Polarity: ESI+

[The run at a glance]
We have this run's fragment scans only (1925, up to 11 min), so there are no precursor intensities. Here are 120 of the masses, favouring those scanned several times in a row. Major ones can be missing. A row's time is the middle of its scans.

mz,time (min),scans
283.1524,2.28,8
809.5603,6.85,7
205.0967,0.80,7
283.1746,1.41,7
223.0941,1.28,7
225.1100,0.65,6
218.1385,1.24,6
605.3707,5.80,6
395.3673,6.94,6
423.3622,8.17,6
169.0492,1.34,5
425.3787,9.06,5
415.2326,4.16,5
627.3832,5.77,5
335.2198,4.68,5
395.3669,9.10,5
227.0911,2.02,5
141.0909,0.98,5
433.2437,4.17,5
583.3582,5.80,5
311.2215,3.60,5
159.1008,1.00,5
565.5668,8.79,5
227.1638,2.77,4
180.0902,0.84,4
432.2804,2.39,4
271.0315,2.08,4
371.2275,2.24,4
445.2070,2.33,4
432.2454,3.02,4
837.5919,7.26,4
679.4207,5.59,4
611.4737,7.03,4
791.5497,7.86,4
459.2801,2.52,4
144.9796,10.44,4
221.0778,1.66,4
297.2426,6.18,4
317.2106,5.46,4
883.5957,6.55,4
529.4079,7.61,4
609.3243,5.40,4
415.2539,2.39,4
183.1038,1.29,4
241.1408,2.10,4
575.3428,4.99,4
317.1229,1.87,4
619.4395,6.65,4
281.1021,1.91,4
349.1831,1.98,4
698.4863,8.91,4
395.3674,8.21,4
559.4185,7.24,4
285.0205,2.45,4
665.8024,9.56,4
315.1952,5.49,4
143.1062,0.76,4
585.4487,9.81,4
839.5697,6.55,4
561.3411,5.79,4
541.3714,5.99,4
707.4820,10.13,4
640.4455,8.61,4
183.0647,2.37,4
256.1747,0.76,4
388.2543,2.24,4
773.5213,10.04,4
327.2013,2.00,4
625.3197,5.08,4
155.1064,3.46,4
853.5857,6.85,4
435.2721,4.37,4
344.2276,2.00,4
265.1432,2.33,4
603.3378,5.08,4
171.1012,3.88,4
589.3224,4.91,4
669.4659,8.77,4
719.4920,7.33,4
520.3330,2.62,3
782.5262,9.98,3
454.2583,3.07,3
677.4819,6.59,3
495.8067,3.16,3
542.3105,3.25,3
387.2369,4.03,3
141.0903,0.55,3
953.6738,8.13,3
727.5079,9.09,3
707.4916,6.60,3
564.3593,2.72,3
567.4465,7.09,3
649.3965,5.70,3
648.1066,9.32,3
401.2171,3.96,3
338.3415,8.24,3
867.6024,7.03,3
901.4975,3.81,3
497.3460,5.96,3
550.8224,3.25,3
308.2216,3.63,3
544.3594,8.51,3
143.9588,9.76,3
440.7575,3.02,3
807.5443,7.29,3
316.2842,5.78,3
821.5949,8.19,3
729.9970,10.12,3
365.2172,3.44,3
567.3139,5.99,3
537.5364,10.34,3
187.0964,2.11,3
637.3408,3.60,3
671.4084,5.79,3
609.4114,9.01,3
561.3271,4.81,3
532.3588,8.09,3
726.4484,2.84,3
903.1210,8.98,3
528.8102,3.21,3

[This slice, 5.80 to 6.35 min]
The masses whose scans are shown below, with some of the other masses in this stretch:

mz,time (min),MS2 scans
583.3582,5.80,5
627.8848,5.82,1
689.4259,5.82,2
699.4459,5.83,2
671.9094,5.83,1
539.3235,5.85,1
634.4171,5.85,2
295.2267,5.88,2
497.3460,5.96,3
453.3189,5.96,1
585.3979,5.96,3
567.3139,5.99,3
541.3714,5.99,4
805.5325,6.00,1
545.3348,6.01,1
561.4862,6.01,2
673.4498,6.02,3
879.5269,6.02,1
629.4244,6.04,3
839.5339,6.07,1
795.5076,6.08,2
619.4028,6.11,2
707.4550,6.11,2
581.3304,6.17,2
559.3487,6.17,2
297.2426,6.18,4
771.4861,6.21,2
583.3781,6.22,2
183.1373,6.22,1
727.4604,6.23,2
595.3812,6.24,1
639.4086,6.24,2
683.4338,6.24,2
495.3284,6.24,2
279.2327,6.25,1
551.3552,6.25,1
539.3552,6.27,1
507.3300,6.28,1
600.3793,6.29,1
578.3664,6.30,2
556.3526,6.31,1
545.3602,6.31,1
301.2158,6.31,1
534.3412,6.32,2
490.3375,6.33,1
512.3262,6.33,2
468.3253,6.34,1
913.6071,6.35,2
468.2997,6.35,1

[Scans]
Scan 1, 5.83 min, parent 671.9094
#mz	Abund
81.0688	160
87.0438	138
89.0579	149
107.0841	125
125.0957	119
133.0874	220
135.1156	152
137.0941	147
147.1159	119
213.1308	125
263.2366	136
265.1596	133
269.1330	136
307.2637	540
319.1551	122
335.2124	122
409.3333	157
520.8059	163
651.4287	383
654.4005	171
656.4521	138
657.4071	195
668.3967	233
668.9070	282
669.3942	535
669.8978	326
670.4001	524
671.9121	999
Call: Fragments with one fitting formula: 147.1159 C11H15+, 125.0957 C8H13O+, 87.0438 C4H7O2+.

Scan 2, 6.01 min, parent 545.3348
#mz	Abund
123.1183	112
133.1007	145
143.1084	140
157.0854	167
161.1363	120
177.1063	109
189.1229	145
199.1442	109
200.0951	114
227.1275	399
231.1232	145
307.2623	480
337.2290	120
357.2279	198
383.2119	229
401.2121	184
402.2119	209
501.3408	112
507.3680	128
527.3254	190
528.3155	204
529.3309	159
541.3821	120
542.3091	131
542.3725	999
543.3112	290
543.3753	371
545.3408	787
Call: Fragments with one fitting formula: 157.0854 C8H13O3+, 133.1007 C10H13+.

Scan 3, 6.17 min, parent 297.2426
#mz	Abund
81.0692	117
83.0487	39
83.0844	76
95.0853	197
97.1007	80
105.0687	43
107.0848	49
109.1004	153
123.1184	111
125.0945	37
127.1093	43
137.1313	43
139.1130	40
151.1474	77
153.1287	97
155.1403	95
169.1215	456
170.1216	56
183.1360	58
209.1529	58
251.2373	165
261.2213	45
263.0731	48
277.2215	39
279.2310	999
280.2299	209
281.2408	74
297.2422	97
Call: The ion is C18H33O3+.

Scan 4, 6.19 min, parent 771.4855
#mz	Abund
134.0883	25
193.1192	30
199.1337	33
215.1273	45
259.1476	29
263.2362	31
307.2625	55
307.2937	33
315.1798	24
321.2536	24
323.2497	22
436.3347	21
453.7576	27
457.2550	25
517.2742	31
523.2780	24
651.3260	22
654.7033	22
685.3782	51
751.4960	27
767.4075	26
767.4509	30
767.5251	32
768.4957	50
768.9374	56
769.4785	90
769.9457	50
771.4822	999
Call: Ion formula probably C41H71O13+. A better scan would help confirm this.

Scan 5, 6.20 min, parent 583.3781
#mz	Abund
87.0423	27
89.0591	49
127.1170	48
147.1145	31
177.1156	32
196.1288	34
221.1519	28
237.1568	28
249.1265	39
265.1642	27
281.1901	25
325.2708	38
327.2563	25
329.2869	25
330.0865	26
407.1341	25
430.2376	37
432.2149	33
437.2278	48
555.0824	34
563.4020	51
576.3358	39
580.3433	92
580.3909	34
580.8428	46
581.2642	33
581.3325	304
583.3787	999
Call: Fragments with one fitting formula: 89.0591 C4H9O2+.

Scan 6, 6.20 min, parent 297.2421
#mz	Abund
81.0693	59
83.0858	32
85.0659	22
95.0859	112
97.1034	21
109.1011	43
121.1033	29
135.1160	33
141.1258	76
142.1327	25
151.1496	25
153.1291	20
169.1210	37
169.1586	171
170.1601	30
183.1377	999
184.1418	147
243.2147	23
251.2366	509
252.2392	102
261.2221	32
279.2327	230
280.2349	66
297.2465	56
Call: Ion C18H33O3+, likely [M+H]+ of C18H32O3; structure open.

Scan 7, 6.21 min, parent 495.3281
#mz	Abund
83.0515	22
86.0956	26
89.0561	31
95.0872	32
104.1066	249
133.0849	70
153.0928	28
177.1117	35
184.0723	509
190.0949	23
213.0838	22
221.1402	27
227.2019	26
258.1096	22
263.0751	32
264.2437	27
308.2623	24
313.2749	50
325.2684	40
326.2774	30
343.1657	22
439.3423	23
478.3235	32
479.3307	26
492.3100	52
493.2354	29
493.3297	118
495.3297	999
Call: Fragments with one fitting formula: 104.1066 C5H14NO+, 86.0956 C5H12N+.

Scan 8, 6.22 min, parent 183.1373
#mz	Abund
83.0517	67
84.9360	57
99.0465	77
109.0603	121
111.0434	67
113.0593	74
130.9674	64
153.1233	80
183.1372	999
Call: Ion formula probably C11H19O2+. Possibly formed in the source.

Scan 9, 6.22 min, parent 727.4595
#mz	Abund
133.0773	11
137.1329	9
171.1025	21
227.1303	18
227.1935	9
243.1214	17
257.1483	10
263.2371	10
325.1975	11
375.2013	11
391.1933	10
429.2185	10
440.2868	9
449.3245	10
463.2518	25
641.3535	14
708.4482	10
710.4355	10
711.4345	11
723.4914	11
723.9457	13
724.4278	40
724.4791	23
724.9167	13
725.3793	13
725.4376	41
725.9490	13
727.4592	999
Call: Ion formula probably C39H67O12+. A better scan would help confirm this.

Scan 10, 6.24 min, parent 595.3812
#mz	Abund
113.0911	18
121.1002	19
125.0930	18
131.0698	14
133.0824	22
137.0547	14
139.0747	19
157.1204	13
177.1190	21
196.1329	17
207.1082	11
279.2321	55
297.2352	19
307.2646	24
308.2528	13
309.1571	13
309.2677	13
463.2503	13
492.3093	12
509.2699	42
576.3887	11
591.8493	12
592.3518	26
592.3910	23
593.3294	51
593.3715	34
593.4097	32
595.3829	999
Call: Ion formula probably C33H55O9+. A better scan would help confirm this.

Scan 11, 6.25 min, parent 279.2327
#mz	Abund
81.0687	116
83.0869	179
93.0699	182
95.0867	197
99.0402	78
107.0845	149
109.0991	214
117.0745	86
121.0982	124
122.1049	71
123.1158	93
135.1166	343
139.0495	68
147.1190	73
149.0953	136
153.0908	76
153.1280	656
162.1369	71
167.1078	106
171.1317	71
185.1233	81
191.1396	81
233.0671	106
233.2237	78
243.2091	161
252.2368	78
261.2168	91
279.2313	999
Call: Comes out with scan 6, and the two masses fit one molecule, C18H32O3, as [M+H]+ there and [M+H-H2O]+ here. The ion is then C18H31O2+.

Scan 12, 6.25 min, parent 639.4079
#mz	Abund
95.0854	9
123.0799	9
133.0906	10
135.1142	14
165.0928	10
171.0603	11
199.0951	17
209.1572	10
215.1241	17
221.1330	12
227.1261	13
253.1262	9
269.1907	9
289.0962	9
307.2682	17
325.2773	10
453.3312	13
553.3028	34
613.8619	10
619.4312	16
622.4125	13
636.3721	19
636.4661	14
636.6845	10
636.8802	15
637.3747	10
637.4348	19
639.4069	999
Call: Ion formula probably C35H59O10+. A better scan would help confirm this.

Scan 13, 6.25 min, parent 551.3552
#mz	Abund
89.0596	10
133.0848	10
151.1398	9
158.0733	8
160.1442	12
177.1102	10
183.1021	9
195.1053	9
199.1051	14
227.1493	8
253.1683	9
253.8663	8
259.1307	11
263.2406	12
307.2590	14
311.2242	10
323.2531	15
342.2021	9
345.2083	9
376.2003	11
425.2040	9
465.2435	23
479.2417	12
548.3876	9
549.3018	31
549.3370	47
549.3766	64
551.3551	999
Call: The ion is C29H52NaO8+. This ion alone may not settle the call.

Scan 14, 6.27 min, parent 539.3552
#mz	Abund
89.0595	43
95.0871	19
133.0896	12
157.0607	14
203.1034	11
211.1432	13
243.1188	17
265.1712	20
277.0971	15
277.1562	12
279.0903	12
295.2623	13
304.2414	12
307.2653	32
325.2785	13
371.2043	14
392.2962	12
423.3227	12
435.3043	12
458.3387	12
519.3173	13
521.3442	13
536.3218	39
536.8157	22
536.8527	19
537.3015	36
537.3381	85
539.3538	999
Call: Ion formula probably C28H52NaO8+.

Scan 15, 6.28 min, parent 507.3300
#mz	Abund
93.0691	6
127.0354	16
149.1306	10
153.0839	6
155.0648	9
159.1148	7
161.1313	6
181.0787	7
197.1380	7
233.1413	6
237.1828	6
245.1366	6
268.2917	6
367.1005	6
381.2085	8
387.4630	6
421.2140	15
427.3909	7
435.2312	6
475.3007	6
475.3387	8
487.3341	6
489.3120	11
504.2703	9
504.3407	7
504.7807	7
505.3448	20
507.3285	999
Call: Ion formula probably C29H47O7+. A better scan would help confirm this.

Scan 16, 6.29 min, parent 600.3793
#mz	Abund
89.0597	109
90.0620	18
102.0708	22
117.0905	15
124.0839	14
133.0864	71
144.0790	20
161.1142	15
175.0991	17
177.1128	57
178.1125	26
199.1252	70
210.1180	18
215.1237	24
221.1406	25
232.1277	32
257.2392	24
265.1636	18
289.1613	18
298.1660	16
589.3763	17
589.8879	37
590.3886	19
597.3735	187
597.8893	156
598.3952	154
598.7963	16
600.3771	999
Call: Fragments with one fitting formula: 117.0905 C6H13O2+, 89.0597 C4H9O2+.

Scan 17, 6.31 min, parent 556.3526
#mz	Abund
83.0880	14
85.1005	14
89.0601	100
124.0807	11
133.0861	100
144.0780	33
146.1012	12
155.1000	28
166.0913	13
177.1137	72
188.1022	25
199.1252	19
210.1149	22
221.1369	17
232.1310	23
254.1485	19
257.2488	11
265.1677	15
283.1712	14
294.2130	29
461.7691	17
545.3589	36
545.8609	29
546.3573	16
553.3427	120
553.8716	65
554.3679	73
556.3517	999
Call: Fragments with one fitting formula: 133.0861 C6H13O3+, 89.0601 C4H9O2+, 85.1005 C6H13+.

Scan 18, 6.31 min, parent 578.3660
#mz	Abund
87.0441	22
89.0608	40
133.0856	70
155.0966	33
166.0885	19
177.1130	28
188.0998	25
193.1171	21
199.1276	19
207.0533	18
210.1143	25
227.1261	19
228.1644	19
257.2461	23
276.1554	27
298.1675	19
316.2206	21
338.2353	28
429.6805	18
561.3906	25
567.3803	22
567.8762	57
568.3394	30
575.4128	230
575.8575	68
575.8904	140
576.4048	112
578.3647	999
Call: Fragments with one fitting formula: 133.0856 C6H13O3+, 87.0441 C4H7O2+.

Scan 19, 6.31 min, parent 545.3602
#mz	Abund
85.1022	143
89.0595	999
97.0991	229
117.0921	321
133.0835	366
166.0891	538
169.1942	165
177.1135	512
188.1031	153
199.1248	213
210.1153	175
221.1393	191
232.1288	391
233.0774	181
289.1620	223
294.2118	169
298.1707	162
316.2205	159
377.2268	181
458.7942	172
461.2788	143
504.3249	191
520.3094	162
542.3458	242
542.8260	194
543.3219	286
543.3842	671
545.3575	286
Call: Fragments with one fitting formula: 169.1942 C12H25+, 89.0595 C4H9O2+.

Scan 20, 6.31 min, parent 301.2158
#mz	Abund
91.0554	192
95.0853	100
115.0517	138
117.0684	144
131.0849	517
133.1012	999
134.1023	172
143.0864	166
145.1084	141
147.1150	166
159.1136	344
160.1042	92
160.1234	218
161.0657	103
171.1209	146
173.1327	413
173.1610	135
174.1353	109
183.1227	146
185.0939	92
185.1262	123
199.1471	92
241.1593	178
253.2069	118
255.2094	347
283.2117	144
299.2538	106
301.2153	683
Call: The ion is C20H29O2+.

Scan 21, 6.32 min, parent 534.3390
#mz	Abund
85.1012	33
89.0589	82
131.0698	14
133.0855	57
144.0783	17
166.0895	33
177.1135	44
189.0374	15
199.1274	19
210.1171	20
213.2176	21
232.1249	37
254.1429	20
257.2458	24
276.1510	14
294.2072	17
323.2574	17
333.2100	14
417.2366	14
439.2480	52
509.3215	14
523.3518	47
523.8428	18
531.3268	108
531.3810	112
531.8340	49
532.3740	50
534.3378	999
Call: Fragments with one fitting formula: 133.0855 C6H13O3+, 131.0698 C6H11O3+, 89.0589 C4H9O2+, 85.1012 C6H13+.

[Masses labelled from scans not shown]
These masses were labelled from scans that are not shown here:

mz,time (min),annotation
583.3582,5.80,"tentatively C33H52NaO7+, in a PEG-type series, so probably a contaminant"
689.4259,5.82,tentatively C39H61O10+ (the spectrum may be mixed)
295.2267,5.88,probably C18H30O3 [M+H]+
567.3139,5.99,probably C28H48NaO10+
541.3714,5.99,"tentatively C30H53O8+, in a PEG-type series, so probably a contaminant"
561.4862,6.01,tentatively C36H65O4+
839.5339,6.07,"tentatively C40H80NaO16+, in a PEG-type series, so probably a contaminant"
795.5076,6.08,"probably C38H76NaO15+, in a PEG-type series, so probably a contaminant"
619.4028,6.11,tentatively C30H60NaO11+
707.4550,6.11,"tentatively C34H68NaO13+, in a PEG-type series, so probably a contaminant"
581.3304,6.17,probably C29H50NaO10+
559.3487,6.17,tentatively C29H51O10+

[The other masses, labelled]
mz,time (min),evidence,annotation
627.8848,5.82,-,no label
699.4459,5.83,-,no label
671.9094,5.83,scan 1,no label
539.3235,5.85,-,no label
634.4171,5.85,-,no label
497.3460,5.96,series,"likely an ethoxylated polymer, one of a series 44.026 Da apart in neutral mass"
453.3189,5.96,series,"likely an ethoxylated polymer, one of a series 44.026 Da apart in neutral mass"
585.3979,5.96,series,"likely an ethoxylated polymer, one of a series 44.026 Da apart in neutral mass"
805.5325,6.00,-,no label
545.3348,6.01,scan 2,no label
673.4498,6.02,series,"likely an ethoxylated polymer, one of a series 44.026 Da apart in neutral mass"
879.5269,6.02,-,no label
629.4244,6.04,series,"likely an ethoxylated polymer, one of a series 44.026 Da apart in neutral mass"
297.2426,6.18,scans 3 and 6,probably C18H32O3 [M+H]+
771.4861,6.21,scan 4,"tentatively C41H71O13+, in a PEG-type series, so probably a contaminant"
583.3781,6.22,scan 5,no label
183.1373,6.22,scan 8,tentatively C11H19O2+
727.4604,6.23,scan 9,"tentatively C39H67O12+, in a PEG-type series, so probably a contaminant"
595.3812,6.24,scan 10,"tentatively C33H55O9+, in a PEG-type series, so probably a contaminant"
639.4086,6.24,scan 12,"tentatively C35H59O10+, in a PEG-type series, so probably a contaminant"
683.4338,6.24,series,"likely an ethoxylated polymer, one of a series 44.026 Da apart in neutral mass"
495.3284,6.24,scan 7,no label
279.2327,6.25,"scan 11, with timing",probably [M+H-H2O]+ of the molecule that gives 297.2426 (C18H32O3)
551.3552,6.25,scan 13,"probably C29H52NaO8+, in a PEG-type series, so probably a contaminant"
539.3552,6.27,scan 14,tentatively C28H52NaO8+
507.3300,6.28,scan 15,"tentatively C29H47O7+, in a PEG-type series, so probably a contaminant"
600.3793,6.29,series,"likely an ethoxylated polymer, one of a series 44.026 Da apart in neutral mass"
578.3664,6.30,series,"likely an ethoxylated polymer, one of a series 44.026 Da apart in neutral mass"
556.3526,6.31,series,"likely an ethoxylated polymer, one of a series 44.026 Da apart in neutral mass"
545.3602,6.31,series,"likely an ethoxylated polymer, one of a series 44.026 Da apart in neutral mass"
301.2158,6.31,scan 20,probably C20H29O2+
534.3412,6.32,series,"likely an ethoxylated polymer, one of a series 44.026 Da apart in neutral mass"
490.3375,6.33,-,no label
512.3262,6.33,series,"likely an ethoxylated polymer, one of a series 44.026 Da apart in neutral mass"
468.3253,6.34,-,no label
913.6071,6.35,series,"likely an ethoxylated polymer, one of a series 44.026 Da apart in neutral mass"
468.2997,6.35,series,"likely an ethoxylated polymer, one of a series 44.026 Da apart in neutral mass"

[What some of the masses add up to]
- At 6.18 min, 2 masses probably come from one molecule, C18H32O3: 297.2426 [M+H]+ and 279.2327 [M+H-H2O]+.